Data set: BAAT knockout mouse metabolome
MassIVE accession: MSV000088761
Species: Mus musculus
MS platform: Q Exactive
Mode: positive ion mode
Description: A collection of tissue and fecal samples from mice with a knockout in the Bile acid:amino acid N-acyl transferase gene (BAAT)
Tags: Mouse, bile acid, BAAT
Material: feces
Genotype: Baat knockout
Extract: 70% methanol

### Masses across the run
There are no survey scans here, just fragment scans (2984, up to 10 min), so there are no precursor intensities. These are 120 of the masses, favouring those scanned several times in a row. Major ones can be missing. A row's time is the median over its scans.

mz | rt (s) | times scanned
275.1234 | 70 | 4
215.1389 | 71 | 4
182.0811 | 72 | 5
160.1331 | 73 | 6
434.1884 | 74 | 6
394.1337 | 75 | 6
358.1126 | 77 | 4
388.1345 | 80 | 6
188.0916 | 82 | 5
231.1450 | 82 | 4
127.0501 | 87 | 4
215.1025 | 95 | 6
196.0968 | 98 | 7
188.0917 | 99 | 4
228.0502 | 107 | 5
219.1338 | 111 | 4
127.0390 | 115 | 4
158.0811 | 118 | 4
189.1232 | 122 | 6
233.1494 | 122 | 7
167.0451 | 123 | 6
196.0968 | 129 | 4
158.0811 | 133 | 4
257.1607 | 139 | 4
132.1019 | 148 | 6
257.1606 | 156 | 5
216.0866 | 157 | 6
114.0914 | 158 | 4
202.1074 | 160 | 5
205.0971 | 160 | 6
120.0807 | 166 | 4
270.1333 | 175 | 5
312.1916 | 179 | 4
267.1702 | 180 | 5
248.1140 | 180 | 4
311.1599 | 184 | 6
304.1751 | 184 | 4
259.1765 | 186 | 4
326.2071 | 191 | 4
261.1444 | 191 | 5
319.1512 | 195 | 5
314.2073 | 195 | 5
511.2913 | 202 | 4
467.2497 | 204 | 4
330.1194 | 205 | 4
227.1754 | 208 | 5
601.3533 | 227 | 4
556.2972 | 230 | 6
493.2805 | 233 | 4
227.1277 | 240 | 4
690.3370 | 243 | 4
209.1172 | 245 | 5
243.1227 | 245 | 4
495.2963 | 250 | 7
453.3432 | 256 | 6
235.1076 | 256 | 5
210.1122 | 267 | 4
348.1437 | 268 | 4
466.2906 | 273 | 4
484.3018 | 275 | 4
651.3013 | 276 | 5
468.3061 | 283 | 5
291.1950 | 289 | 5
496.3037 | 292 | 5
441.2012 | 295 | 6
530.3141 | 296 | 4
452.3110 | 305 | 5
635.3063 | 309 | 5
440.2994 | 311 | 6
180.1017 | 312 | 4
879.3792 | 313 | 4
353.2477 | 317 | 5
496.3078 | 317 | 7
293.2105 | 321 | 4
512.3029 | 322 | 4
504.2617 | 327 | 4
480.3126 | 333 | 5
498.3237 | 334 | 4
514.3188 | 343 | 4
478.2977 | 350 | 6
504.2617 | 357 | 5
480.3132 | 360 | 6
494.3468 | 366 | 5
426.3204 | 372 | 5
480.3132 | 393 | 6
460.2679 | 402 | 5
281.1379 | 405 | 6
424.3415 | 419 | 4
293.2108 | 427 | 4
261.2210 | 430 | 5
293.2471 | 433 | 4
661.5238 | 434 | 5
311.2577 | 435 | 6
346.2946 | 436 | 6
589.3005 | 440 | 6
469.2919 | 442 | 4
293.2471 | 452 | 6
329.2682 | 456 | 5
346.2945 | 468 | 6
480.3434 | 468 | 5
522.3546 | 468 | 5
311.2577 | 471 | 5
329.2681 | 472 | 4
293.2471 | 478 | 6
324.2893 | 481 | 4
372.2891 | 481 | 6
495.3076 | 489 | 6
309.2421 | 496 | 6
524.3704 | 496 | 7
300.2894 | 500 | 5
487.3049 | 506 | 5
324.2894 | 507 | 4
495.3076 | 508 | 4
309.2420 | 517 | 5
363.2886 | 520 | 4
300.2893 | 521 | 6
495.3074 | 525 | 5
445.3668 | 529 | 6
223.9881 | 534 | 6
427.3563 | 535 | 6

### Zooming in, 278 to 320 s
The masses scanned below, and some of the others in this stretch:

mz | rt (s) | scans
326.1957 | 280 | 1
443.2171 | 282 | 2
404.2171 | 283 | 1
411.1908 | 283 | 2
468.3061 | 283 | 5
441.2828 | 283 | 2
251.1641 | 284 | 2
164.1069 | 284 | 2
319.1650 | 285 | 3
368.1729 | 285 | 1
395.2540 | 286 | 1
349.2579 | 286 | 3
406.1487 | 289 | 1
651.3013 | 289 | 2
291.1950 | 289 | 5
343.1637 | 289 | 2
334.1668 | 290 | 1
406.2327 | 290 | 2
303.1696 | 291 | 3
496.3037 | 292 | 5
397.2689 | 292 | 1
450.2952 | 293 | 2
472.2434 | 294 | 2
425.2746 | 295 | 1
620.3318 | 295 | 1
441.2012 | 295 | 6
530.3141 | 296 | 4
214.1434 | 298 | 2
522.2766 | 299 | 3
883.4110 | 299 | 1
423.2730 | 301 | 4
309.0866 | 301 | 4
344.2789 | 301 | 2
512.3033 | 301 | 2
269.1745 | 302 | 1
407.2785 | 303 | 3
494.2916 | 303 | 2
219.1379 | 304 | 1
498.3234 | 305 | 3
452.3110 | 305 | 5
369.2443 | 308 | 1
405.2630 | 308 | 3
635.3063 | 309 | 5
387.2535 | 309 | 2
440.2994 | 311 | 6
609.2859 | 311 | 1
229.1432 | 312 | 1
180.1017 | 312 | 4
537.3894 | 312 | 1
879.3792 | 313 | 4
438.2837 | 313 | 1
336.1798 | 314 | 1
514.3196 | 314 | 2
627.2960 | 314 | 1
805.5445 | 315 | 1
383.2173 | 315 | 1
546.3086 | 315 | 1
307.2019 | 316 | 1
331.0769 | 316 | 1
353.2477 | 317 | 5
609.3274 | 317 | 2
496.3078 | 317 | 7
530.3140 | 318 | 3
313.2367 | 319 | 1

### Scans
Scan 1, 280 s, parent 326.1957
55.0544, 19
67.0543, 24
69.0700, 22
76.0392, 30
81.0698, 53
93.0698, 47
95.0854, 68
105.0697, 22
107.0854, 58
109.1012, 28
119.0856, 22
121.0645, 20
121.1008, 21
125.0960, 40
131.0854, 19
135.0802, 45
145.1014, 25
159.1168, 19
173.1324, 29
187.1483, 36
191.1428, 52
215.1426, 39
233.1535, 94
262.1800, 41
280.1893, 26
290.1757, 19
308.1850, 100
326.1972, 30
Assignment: Composition C17H28NO5+; not identified further.
Fragment ions: m/z 55.0544 C4H7+; m/z 67.0543 C5H7+; m/z 69.0700 C5H9+; m/z 76.0392 C2H6NO2+; m/z 81.0698 C6H9+; m/z 93.0698 C7H9+; m/z 95.0854 C7H11+; m/z 105.0697 C8H9+; m/z 107.0854 C8H11+; m/z 109.1012 C8H13+; m/z 119.0856 C9H11+; m/z 121.0645 C8H9O+; m/z 125.0960 C8H13O+; m/z 131.0854 C10H11+; m/z 135.0802 C9H11O+; m/z 145.1014 C11H13+; m/z 159.1168 C12H15+; m/z 173.1324 C13H17+; m/z 187.1483 C14H19+; m/z 191.1428 C13H19O+; m/z 215.1426 C15H19O+; m/z 233.1535 C15H21O2+; m/z 262.1800 C16H24NO2+; m/z 280.1893 C16H26NO3+; m/z 290.1757 C17H24NO3+; m/z 308.1850 C17H26NO4+; m/z 326.1972 C17H28NO5+ (precursor)

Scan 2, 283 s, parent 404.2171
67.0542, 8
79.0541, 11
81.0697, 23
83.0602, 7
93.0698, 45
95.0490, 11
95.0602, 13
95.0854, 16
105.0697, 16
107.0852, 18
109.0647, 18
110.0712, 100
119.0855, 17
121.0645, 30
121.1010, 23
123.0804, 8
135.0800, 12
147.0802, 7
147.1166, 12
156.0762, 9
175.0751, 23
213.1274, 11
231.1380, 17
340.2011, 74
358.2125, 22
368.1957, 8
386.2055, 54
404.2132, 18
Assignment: Likely formula C21H29N3O5 ([M+H]+, ion C21H30N3O5+).
Fragment ions: m/z 67.0542 C5H7+; m/z 79.0541 C6H7+; m/z 81.0697 C6H9+; m/z 83.0602 C4H7N2+; m/z 93.0698 C7H9+; m/z 95.0490 C6H7O+; m/z 95.0602 C5H7N2+; m/z 95.0854 C7H11+; m/z 105.0697 C8H9+; m/z 107.0852 C8H11+; m/z 109.0647 C7H9O+; m/z 110.0712 C5H8N3+; m/z 119.0855 C9H11+; m/z 121.0645 C8H9O+; m/z 123.0804 C8H11O+; m/z 135.0800 C9H11O+; m/z 147.0802 C10H11O+; m/z 147.1166 C11H15+; m/z 156.0762 C6H10N3O2+; m/z 175.0751 C11H11O2+; m/z 213.1274 C15H17O+; m/z 231.1380 C15H19O2+; m/z 340.2011 C20H26N3O2+; m/z 358.2125 C20H28N3O3+; m/z 368.1957 C21H26N3O3+; m/z 386.2055 C21H28N3O4+; m/z 404.2132 C21H30N3O5+ (precursor)

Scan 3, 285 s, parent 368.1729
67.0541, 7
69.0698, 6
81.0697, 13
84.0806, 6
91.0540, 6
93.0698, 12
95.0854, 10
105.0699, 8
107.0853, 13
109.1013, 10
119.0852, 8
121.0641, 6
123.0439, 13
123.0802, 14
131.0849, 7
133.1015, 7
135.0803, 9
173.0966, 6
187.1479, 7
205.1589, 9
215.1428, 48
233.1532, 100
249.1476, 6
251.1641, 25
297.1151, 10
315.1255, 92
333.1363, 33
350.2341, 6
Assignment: Best ion formula, uncertain: C18H27ClN3O3+.
Fragment ions: m/z 67.0541 C5H7+; m/z 69.0698 C5H9+; m/z 81.0697 C6H9+; m/z 84.0806 C5H10N+; m/z 91.0540 C7H7+; m/z 93.0698 C7H9+; m/z 95.0854 C7H11+; m/z 105.0699 C8H9+; m/z 107.0853 C8H11+; m/z 109.1013 C8H13+; m/z 119.0852 C9H11+; m/z 121.0641 C8H9O+; m/z 123.0439 C7H7O2+; m/z 123.0802 C8H11O+; m/z 131.0849 C10H11+; m/z 133.1015 C10H13+; m/z 135.0803 C9H11O+; m/z 173.0966 C12H13O+; m/z 187.1479 C14H19+; m/z 205.1589 C14H21O+; m/z 215.1428 C15H19O+; m/z 233.1532 C15H21O2+; m/z 249.1476 C15H21O3+; m/z 251.1641 C15H23O3+; m/z 297.1151 C18H18ClN2+; m/z 315.1255 C18H20ClN2O+; m/z 333.1363 C18H22ClN2O2+

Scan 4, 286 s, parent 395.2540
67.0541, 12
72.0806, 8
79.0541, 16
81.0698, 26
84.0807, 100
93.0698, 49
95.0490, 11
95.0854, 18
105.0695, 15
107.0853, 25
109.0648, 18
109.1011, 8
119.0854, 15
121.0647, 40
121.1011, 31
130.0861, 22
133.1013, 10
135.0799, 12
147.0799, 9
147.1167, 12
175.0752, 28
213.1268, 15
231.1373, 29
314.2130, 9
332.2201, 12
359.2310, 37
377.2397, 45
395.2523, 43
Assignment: Best ion formula, uncertain: C21H35N2O5+.
Ranked candidates for C21H34N2O5 [M+H]+: CC(=CC(=O)NC(CCCCN)C(=O)O)CCC1(O)C(C)=CC(=O)CC1(C)C 0.08; C=C(C(=O)NC(CCCCN)C(=O)O)C1CCC(C)C23CCC(C)(OC2C1)O3 (in silico) 0.04; not listed 0.88
Fragment ions: m/z 67.0541 C5H7+; m/z 72.0806 C4H10N+; m/z 79.0541 C6H7+; m/z 81.0698 C6H9+; m/z 84.0807 C5H10N+; m/z 93.0698 C7H9+; m/z 95.0490 C6H7O+; m/z 95.0854 C7H11+; m/z 105.0695 C8H9+; m/z 107.0853 C8H11+; m/z 109.0648 C7H9O+; m/z 109.1011 C8H13+; m/z 119.0854 C9H11+; m/z 121.0647 C8H9O+; m/z 130.0861 C6H12NO2+; m/z 133.1013 C10H13+; m/z 135.0799 C9H11O+; m/z 147.0799 C10H11O+; m/z 147.1167 C11H15+; m/z 175.0752 C11H11O2+; m/z 213.1268 C15H17O+; m/z 231.1373 C15H19O2+; m/z 332.2201 C20H30NO3+; m/z 359.2310 C21H31N2O3+; m/z 395.2523 C21H35N2O5+ (precursor)

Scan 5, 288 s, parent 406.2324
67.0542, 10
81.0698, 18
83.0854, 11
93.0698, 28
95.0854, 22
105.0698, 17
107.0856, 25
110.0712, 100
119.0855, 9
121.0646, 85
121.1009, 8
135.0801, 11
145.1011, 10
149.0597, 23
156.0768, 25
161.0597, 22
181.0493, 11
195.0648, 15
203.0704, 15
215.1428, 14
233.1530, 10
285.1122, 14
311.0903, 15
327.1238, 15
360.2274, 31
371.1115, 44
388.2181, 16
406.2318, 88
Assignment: Best ion formula, uncertain: C21H32N3O5+.
Fragment ions: m/z 67.0542 C5H7+; m/z 81.0698 C6H9+; m/z 83.0854 C6H11+; m/z 93.0698 C7H9+; m/z 95.0854 C7H11+; m/z 105.0698 C8H9+; m/z 107.0856 C8H11+; m/z 110.0712 C5H8N3+; m/z 119.0855 C9H11+; m/z 121.0646 C8H9O+; m/z 135.0801 C9H11O+; m/z 145.1011 C11H13+; m/z 149.0597 C9H9O2+; m/z 156.0768 C6H10N3O2+; m/z 161.0597 C10H9O2+; m/z 181.0493 C9H9O4+; m/z 195.0648 C10H11O4+; m/z 203.0704 C12H11O3+; m/z 215.1428 C15H19O+; m/z 233.1530 C15H21O2+; m/z 360.2274 C20H30N3O3+; m/z 406.2318 C21H32N3O5+ (precursor)

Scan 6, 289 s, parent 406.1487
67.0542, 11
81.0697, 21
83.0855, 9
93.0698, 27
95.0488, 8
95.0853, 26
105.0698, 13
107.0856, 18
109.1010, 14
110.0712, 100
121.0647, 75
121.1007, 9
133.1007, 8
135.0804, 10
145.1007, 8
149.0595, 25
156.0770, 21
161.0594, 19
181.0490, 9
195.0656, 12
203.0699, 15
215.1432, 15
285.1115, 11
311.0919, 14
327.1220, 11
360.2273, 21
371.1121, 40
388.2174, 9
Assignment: Likely formula C20H20O8 ([M+NH4]+, ion C20H24NO8+). This scan alone may not settle the call.
Ranked candidates for C20H20O8 [M+NH4]+: COc1cc(C2Oc3c(OC)cc(CCC(=O)O)cc3C2C(=O)O)ccc1O (in silico) 0.08; COc1cc(C2C(C(=O)O)C(c3ccc(O)c(OC)c3)C2C(=O)O)ccc1O 0.06; not listed 0.86
Fragment ions: m/z 67.0542 C5H7+; m/z 81.0697 C6H9+; m/z 83.0855 C6H11+; m/z 93.0698 C7H9+; m/z 95.0488 C6H7O+; m/z 95.0853 C7H11+; m/z 105.0698 C8H9+; m/z 107.0856 C8H11+; m/z 109.1010 C8H13+; m/z 121.0647 C8H9O+; m/z 133.1007 C10H13+; m/z 135.0804 C9H11O+; m/z 145.1007 C11H13+; m/z 149.0595 C9H9O2+; m/z 161.0594 C10H9O2+; m/z 181.0490 C9H9O4+; m/z 195.0656 C10H11O4+; m/z 203.0699 C12H11O3+; m/z 215.1432 C15H19O+; m/z 285.1115 C17H17O4+; m/z 311.0919 C18H15O5+; m/z 327.1220 C19H19O5+; m/z 371.1121 C20H19O7+

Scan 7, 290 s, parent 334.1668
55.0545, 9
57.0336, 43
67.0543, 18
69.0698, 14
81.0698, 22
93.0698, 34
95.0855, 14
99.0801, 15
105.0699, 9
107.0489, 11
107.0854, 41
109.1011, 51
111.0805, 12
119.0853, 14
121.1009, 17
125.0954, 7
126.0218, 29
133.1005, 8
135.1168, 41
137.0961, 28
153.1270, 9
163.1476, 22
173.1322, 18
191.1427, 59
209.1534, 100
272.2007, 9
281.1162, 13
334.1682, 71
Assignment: Likely formula C15H27NO5S ([M+H]+, ion C15H28NO5S+).
Fragment ions: m/z 55.0545 C4H7+; m/z 57.0336 C3H5O+; m/z 67.0543 C5H7+; m/z 69.0698 C5H9+; m/z 81.0698 C6H9+; m/z 93.0698 C7H9+; m/z 95.0855 C7H11+; m/z 99.0801 C6H11O+; m/z 105.0699 C8H9+; m/z 107.0489 C7H7O+; m/z 107.0854 C8H11+; m/z 109.1011 C8H13+; m/z 111.0805 C7H11O+; m/z 119.0853 C9H11+; m/z 125.0954 C8H13O+; m/z 126.0218 C2H8NO3S+; m/z 133.1005 C10H13+; m/z 135.1168 C10H15+; m/z 137.0961 C9H13O+; m/z 153.1270 C10H17O+; m/z 163.1476 C12H19+; m/z 173.1322 C13H17+; m/z 191.1427 C13H19O+; m/z 209.1534 C13H21O2+; m/z 334.1682 C15H28NO5S+ (precursor)

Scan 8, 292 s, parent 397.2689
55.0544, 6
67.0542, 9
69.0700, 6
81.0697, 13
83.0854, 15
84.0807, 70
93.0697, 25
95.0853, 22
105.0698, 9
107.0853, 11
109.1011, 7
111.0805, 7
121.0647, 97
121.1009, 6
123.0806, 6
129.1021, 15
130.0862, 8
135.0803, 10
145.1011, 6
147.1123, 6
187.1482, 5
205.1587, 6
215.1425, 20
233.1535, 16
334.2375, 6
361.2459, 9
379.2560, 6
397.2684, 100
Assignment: Ion C21H37N2O5+; neutral C21H36N2O5, RDBE 5; structure open.
Fragment ions: m/z 55.0544 C4H7+; m/z 67.0542 C5H7+; m/z 69.0700 C5H9+; m/z 81.0697 C6H9+; m/z 83.0854 C6H11+; m/z 84.0807 C5H10N+; m/z 93.0697 C7H9+; m/z 95.0853 C7H11+; m/z 105.0698 C8H9+; m/z 107.0853 C8H11+; m/z 109.1011 C8H13+; m/z 111.0805 C7H11O+; m/z 121.0647 C8H9O+; m/z 123.0806 C8H11O+; m/z 129.1021 C6H13N2O+; m/z 130.0862 C6H12NO2+; m/z 135.0803 C9H11O+; m/z 145.1011 C11H13+; m/z 147.1123 C6H15N2O2+; m/z 187.1482 C14H19+; m/z 205.1587 C14H21O+; m/z 215.1425 C15H19O+; m/z 233.1535 C15H21O2+; m/z 334.2375 C20H32NO3+; m/z 397.2684 C21H37N2O5+ (precursor)

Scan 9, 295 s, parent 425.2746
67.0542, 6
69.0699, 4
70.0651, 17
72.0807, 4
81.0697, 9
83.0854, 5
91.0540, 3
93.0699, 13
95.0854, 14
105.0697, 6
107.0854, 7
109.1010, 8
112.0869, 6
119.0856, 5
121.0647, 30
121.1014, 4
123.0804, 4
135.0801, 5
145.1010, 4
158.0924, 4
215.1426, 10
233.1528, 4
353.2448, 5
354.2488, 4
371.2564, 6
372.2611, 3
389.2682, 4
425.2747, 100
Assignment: Best ion formula, uncertain: C21H37N4O5+. Another ion of the same compound would help confirm this.
Fragment ions: m/z 67.0542 C5H7+; m/z 69.0699 C5H9+; m/z 70.0651 C4H8N+; m/z 72.0807 C4H10N+; m/z 81.0697 C6H9+; m/z 83.0854 C6H11+; m/z 91.0540 C7H7+; m/z 93.0699 C7H9+; m/z 95.0854 C7H11+; m/z 105.0697 C8H9+; m/z 107.0854 C8H11+; m/z 109.1010 C8H13+; m/z 112.0869 C5H10N3+; m/z 119.0856 C9H11+; m/z 121.0647 C8H9O+; m/z 123.0804 C8H11O+; m/z 135.0801 C9H11O+; m/z 145.1010 C11H13+; m/z 158.0924 C6H12N3O2+; m/z 215.1426 C15H19O+; m/z 233.1528 C15H21O2+; m/z 425.2747 C21H37N4O5+ (precursor)

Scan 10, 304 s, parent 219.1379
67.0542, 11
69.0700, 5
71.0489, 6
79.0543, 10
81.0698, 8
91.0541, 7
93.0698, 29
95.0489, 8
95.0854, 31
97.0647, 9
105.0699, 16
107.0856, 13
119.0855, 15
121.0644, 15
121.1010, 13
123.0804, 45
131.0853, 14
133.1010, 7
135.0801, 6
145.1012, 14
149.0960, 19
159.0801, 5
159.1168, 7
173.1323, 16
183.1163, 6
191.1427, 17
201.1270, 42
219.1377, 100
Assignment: Composition C14H19O2+; not identified further.
Fragment ions: m/z 67.0542 C5H7+; m/z 69.0700 C5H9+; m/z 71.0489 C4H7O+; m/z 79.0543 C6H7+; m/z 81.0698 C6H9+; m/z 91.0541 C7H7+; m/z 93.0698 C7H9+; m/z 95.0489 C6H7O+; m/z 95.0854 C7H11+; m/z 97.0647 C6H9O+; m/z 105.0699 C8H9+; m/z 107.0856 C8H11+; m/z 119.0855 C9H11+; m/z 121.0644 C8H9O+; m/z 123.0804 C8H11O+; m/z 131.0853 C10H11+; m/z 133.1010 C10H13+; m/z 135.0801 C9H11O+; m/z 145.1012 C11H13+; m/z 149.0960 C10H13O+; m/z 159.0801 C11H11O+; m/z 159.1168 C12H15+; m/z 173.1323 C13H17+; m/z 183.1163 C14H15+; m/z 191.1427 C13H19O+; m/z 201.1270 C14H17O+; m/z 219.1377 C14H19O2+ (precursor)

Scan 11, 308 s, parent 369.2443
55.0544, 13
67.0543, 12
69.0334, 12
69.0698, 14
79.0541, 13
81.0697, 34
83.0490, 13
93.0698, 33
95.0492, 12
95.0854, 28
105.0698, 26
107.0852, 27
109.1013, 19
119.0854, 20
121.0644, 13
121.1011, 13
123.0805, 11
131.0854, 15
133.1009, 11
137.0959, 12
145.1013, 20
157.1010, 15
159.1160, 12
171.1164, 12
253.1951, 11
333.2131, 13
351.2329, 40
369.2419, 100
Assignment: Composition C24H33O3+; not identified further.
Fragment ions: m/z 55.0544 C4H7+; m/z 67.0543 C5H7+; m/z 69.0334 C4H5O+; m/z 69.0698 C5H9+; m/z 79.0541 C6H7+; m/z 81.0697 C6H9+; m/z 83.0490 C5H7O+; m/z 93.0698 C7H9+; m/z 95.0492 C6H7O+; m/z 95.0854 C7H11+; m/z 105.0698 C8H9+; m/z 107.0852 C8H11+; m/z 109.1013 C8H13+; m/z 119.0854 C9H11+; m/z 121.0644 C8H9O+; m/z 123.0805 C8H11O+; m/z 131.0854 C10H11+; m/z 133.1009 C10H13+; m/z 137.0959 C9H13O+; m/z 145.1013 C11H13+; m/z 157.1010 C12H13+; m/z 159.1160 C12H15+; m/z 171.1164 C13H15+; m/z 253.1951 C19H25+; m/z 351.2329 C24H31O2+; m/z 369.2419 C24H33O3+ (precursor)

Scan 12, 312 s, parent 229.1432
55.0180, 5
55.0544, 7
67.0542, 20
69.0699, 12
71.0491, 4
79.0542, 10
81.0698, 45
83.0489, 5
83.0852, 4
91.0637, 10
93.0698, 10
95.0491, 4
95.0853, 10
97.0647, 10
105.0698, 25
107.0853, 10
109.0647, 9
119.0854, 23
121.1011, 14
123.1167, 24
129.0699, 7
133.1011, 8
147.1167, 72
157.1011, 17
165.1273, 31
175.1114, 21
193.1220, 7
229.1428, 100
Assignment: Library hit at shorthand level: FA 12:2;O2 | C12H20O4 | [M+H]+. (fatty acid).
Fragment ions: m/z 55.0180 C3H3O+; m/z 55.0544 C4H7+; m/z 67.0542 C5H7+; m/z 69.0699 C5H9+; m/z 71.0491 C4H7O+; m/z 79.0542 C6H7+; m/z 81.0698 C6H9+; m/z 83.0489 C5H7O+; m/z 83.0852 C6H11+; m/z 93.0698 C7H9+; m/z 95.0491 C6H7O+; m/z 95.0853 C7H11+; m/z 97.0647 C6H9O+; m/z 105.0698 C8H9+; m/z 107.0853 C8H11+; m/z 109.0647 C7H9O+; m/z 119.0854 C9H11+; m/z 123.1167 C9H15+; m/z 129.0699 C10H9+; m/z 133.1011 C10H13+; m/z 147.1167 C11H15+; m/z 157.1011 C12H13+; m/z 165.1273 C11H17O+; m/z 175.1114 C12H15O+; m/z 193.1220 C12H17O2+; m/z 229.1428 C12H21O4+ (precursor)

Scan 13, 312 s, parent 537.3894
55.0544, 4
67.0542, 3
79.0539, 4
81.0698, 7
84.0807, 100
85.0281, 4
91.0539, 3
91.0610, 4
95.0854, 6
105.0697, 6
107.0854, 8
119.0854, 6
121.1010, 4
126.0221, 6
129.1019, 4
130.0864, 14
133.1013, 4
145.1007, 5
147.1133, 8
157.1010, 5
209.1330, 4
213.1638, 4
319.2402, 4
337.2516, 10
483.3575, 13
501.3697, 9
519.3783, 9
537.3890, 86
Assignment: [M+H]+ of C30H52N2O6: Lys-CA, CC(CCC(=O)NC(CCCCN)C(=O)O)C1CCC2C3C(O)CC4CC(O)CCC4(C)C3CC(O)C12C, or an isomer much like it. Class: Steroids and steroid derivatives.
Ranked candidates for C30H52N2O6 [M+H]+: Lys-CA, CC(CCC(=O)NC(CCCCN)C(=O)O)C1CCC2C3C(O)CC4CC(O)CCC4(C)C3CC(O)C12C 0.30; not listed 0.70
Fragment ions: m/z 79.0539 C6H7+; m/z 81.0698 C6H9+; m/z 84.0807 C5H10N+; m/z 85.0281 C4H5O2+; m/z 95.0854 C7H11+; m/z 105.0697 C8H9+; m/z 107.0854 C8H11+; m/z 119.0854 C9H11+; m/z 130.0864 C6H12NO2+; m/z 145.1007 C11H13+; m/z 147.1133 C6H15N2O2+; m/z 157.1010 C12H13+; m/z 213.1638 C16H21+; m/z 483.3575 C30H47N2O3+; m/z 501.3697 C30H49N2O4+; m/z 519.3783 C30H51N2O5+; m/z 537.3890 C30H53N2O6+ (precursor)

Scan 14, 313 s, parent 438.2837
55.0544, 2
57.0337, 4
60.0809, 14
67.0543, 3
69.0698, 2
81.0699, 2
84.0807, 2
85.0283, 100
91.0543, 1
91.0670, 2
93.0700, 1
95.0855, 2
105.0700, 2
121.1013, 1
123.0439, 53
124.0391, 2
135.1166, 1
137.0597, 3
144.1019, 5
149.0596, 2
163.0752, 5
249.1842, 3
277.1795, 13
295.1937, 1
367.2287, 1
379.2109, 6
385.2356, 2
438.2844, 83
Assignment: Fragments are those of a acylcarnitine. Mass fits CAR 17:4;O2, C24H39NO6, as [M+H]+. Only the carbons, unsaturation and extra oxygens of the chain are known.
Fragment ions: m/z 57.0337 C3H5O+; m/z 60.0809 C3H10N+; m/z 85.0283 C4H5O2+; m/z 123.0439 C7H7O2+; m/z 144.1019 C7H14NO2+; m/z 163.0752 C10H11O2+; m/z 277.1795 C17H25O3+; m/z 379.2109 C21H31O6+; m/z 438.2844 C24H40NO6+ (precursor)

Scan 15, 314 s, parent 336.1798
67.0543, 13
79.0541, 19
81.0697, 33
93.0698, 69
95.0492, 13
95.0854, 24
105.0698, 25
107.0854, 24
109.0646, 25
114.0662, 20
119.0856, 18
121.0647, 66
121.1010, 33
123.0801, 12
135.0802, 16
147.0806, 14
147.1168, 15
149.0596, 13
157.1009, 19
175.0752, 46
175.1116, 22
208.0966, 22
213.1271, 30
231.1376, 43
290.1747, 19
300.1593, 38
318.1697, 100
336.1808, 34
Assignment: Likely formula C18H25NO5 ([M+H]+, ion C18H26NO5+).
Ranked candidates for C18H25NO5 [M+H]+: CC(=CCCC1(C)C2CC1C(C)=CC2=O)C(=O)NC(CO)C(=O)O (in silico) 0.13; not listed 0.87
Fragment ions: m/z 67.0543 C5H7+; m/z 79.0541 C6H7+; m/z 81.0697 C6H9+; m/z 93.0698 C7H9+; m/z 95.0492 C6H7O+; m/z 95.0854 C7H11+; m/z 105.0698 C8H9+; m/z 107.0854 C8H11+; m/z 109.0646 C7H9O+; m/z 119.0856 C9H11+; m/z 121.0647 C8H9O+; m/z 123.0801 C8H11O+; m/z 135.0802 C9H11O+; m/z 147.0806 C10H11O+; m/z 147.1168 C11H15+; m/z 149.0596 C9H9O2+; m/z 157.1009 C12H13+; m/z 175.0752 C11H11O2+; m/z 175.1116 C12H15O+; m/z 208.0966 C11H14NO3+; m/z 213.1271 C15H17O+; m/z 231.1376 C15H19O2+; m/z 290.1747 C17H24NO3+; m/z 300.1593 C18H22NO3+; m/z 318.1697 C18H24NO4+; m/z 336.1808 C18H26NO5+ (precursor)

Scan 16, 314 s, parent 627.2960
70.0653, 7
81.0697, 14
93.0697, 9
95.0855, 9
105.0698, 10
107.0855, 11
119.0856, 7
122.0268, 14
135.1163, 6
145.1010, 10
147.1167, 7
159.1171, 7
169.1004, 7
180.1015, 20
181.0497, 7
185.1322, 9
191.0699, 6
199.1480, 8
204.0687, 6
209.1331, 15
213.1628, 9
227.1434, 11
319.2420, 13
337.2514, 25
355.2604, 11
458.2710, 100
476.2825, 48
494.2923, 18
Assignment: Best ion formula, uncertain: C27H51N2O10S2+. Another ion of the same compound would help confirm this.
Fragment ions: m/z 70.0653 C4H8N+; m/z 81.0697 C6H9+; m/z 93.0697 C7H9+; m/z 95.0855 C7H11+; m/z 105.0698 C8H9+; m/z 107.0855 C8H11+; m/z 119.0856 C9H11+; m/z 122.0268 C3H8NO2S+; m/z 135.1163 C10H15+; m/z 145.1010 C11H13+; m/z 147.1167 C11H15+; m/z 159.1171 C12H15+; m/z 169.1004 C13H13+; m/z 180.1015 C10H14NO2+; m/z 181.0497 C9H9O4+; m/z 185.1322 C14H17+; m/z 191.0699 C11H11O3+; m/z 199.1480 C15H19+; m/z 204.0687 C8H14NO3S+; m/z 209.1331 C16H17+; m/z 213.1628 C16H21+; m/z 227.1434 C16H19O+; m/z 458.2710 C24H42O6S+•

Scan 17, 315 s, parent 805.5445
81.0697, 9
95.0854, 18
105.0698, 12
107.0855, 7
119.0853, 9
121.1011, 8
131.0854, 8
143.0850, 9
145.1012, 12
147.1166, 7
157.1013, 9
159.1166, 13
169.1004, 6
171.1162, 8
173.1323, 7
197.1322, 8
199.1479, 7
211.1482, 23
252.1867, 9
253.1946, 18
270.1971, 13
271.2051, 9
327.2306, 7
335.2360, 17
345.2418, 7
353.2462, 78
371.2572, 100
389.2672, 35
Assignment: Fragments with one fitting formula: 173.1323 C13H17+, 171.1162 C13H15+, 169.1004 C13H13+, 159.1166 C12H15+, 157.1013 C12H13+, 147.1166 C11H15+, 145.1012 C11H13+, 143.0850 C11H11+, 131.0854 C10H11+, 119.0853 C9H11+, 107.0855 C8H11+, 105.0698 C8H9+, 95.0854 C7H11+, 81.0697 C6H9+.

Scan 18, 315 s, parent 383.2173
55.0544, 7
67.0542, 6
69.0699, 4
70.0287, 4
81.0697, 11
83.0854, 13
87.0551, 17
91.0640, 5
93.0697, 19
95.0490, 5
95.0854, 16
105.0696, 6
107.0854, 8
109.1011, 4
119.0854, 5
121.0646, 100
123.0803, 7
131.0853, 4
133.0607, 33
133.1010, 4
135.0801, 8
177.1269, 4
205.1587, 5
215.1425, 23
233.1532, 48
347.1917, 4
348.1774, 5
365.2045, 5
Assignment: Best ion formula, uncertain: C22H32NaO4+. Another ion of the same compound would help confirm this.
Fragment ions: m/z 55.0544 C4H7+; m/z 67.0542 C5H7+; m/z 81.0697 C6H9+; m/z 83.0854 C6H11+; m/z 93.0697 C7H9+; m/z 95.0490 C6H7O+; m/z 95.0854 C7H11+; m/z 105.0696 C8H9+; m/z 107.0854 C8H11+; m/z 109.1011 C8H13+; m/z 119.0854 C9H11+; m/z 121.0646 C8H9O+; m/z 123.0803 C8H11O+; m/z 131.0853 C10H11+; m/z 135.0801 C9H11O+; m/z 177.1269 C12H17O+; m/z 205.1587 C14H21O+; m/z 215.1425 C15H19O+; m/z 233.1532 C15H21O2+

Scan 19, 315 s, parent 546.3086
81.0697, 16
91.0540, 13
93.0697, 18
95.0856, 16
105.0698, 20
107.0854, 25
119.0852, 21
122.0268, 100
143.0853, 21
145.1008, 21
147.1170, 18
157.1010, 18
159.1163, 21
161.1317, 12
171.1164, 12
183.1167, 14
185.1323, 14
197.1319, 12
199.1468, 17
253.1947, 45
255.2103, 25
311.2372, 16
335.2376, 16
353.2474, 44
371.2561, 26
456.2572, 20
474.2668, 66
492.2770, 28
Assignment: Best ion formula, uncertain: C27H48NO8S+. Another ion of the same compound would help confirm this.
Fragment ions: m/z 81.0697 C6H9+; m/z 91.0540 C7H7+; m/z 93.0697 C7H9+; m/z 95.0856 C7H11+; m/z 105.0698 C8H9+; m/z 107.0854 C8H11+; m/z 119.0852 C9H11+; m/z 122.0268 C3H8NO2S+; m/z 143.0853 C11H11+; m/z 145.1008 C11H13+; m/z 147.1170 C11H15+; m/z 157.1010 C12H13+; m/z 159.1163 C12H15+; m/z 161.1317 C12H17+; m/z 171.1164 C13H15+; m/z 183.1167 C14H15+; m/z 185.1323 C14H17+; m/z 197.1319 C15H17+; m/z 253.1947 C19H25+; m/z 255.2103 C19H27+; m/z 335.2376 C24H31O+; m/z 353.2474 C24H33O2+; m/z 371.2561 C24H35O3+; m/z 474.2668 C27H40NO4S+; m/z 492.2770 C27H42NO5S+

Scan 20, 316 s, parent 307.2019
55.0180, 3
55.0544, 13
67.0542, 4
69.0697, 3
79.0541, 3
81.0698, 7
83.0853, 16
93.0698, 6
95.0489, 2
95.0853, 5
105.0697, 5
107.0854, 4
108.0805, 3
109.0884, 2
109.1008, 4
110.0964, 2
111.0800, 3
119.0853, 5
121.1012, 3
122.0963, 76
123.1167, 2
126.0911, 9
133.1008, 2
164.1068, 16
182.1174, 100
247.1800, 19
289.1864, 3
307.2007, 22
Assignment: Best ion formula, uncertain: C17H27N2O3+.
Fragment ions: m/z 55.0544 C4H7+; m/z 81.0698 C6H9+; m/z 83.0853 C6H11+; m/z 93.0698 C7H9+; m/z 95.0853 C7H11+; m/z 105.0697 C8H9+; m/z 107.0854 C8H11+; m/z 119.0853 C9H11+; m/z 122.0963 C8H12N+; m/z 126.0911 C7H12NO+; m/z 164.1068 C10H14NO+; m/z 182.1174 C10H16NO2+; m/z 247.1800 C15H23N2O+; m/z 307.2007 C17H27N2O3+ (precursor)

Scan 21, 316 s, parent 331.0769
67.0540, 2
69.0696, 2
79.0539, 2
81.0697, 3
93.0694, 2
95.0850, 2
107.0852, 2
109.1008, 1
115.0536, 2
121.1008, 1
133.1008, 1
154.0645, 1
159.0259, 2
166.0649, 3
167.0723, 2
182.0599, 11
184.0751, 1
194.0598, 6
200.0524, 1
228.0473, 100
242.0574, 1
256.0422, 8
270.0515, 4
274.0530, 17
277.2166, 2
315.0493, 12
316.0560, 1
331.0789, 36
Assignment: Ranked ion formulas (unconfirmed): C12H15N2O9+, score 0.30.

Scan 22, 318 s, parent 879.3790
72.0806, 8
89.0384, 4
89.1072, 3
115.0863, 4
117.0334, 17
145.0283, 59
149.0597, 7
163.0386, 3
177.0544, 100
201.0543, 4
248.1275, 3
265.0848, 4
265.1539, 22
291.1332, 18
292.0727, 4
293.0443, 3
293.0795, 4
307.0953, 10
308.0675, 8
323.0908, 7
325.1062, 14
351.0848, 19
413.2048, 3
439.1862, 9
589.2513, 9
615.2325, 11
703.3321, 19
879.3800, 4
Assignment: Likely formula C48H54N4O12 ([M+H]+, ion C48H55N4O12+).
Ranked candidates for C48H54N4O12 [M+H]+: COc1cc(C=CC(=O)NCCCCNC(=O)C=Cc2cc(OC)c3c(c2)C(C(=O)NCCCCNC(=O)C=Cc2ccc(O)c(OC)c2)C(c2ccc(O)c(OC)c2)O3)ccc1O (in silico) 0.14; not listed 0.86
Fragment ions: m/z 72.0806 C4H10N+; m/z 89.0384 C7H5+; m/z 115.0863 C5H11N2O+; m/z 117.0334 C8H5O+; m/z 145.0283 C9H5O2+; m/z 149.0597 C9H9O2+; m/z 177.0544 C10H9O3+; m/z 265.1539 C14H21N2O3+; m/z 291.1332 C15H19N2O4+; m/z 293.0795 C18H13O4+; m/z 307.0953 C19H15O4+; m/z 323.0908 C19H15O5+; m/z 325.1062 C19H17O5+; m/z 439.1862 C24H27N2O6+; m/z 615.2325 C34H35N2O9+; m/z 703.3321 C38H47N4O9+; m/z 879.3800 C48H55N4O12+ (precursor)

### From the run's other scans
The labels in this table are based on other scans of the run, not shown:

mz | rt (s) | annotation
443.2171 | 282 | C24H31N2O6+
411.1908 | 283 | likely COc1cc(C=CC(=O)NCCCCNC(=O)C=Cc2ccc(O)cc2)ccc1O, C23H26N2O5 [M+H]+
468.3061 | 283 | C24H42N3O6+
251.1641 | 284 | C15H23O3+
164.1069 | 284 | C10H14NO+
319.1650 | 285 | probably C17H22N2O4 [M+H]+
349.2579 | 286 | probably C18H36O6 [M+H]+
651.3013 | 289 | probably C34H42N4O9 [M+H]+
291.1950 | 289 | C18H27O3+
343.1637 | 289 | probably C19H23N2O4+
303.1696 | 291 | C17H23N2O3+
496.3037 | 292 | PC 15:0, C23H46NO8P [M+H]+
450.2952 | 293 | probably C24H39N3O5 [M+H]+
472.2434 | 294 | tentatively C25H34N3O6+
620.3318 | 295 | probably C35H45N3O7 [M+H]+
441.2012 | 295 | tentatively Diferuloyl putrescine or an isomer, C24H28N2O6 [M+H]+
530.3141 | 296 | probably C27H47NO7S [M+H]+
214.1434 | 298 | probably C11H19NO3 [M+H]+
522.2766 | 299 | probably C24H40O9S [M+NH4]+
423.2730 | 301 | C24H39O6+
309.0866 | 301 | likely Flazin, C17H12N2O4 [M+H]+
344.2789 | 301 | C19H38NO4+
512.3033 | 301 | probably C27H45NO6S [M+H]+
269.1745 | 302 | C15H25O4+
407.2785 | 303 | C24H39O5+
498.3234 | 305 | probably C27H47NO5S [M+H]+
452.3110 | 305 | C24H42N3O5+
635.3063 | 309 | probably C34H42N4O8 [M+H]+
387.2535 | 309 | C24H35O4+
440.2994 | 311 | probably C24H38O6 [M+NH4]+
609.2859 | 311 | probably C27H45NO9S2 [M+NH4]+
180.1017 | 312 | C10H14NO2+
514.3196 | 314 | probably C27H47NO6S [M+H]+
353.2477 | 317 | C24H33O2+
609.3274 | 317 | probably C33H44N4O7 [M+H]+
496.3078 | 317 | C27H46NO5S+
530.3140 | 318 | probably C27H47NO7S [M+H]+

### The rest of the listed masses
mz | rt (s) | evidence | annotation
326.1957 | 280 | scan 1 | C17H28NO5+
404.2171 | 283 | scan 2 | probably C21H29N3O5 [M+H]+
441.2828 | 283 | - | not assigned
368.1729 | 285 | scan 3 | tentatively C18H27ClN3O3+
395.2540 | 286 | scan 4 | tentatively C21H35N2O5+
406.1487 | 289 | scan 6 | probably C20H20O8 [M+NH4]+
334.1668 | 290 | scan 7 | probably C15H27NO5S [M+H]+
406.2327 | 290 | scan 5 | tentatively C21H32N3O5+
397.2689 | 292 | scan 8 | C21H37N2O5+
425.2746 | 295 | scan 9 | tentatively C21H37N4O5+
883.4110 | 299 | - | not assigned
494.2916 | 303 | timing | probably [M+H-H2O]+ of the molecule that gives 512.3033 (C27H45NO6S)
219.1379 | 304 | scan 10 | C14H19O2+
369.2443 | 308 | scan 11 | C24H33O3+
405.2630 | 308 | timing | probably [M+H-H2O]+ of the molecule that gives 440.2994 (C24H38O6)
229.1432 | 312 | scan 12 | putatively FA 12:2;O2, C12H20O4 [M+H]+
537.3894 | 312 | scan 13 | Lys-CA or an isomer, C30H52N2O6 [M+H]+
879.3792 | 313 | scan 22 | probably C48H54N4O12 [M+H]+
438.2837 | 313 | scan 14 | CAR 17:4;O2, C24H39NO6 [M+H]+
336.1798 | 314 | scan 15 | probably C18H25NO5 [M+H]+
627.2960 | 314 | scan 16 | tentatively C27H51N2O10S2+
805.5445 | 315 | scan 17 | not assigned
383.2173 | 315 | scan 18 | tentatively C22H32NaO4+
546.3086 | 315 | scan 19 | tentatively C27H48NO8S+
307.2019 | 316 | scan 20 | tentatively C17H27N2O3+
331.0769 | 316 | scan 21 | not assigned
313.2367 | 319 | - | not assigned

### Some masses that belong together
- At 301 s, 2 masses probably come from one molecule, C27H45NO6S: 512.3033 [M+H]+ and 494.2916 [M+H-H2O]+.
- At 311 s, 2 masses probably come from one molecule, C24H38O6: 440.2994 [M+NH4]+ and 405.2630 [M+H-H2O]+.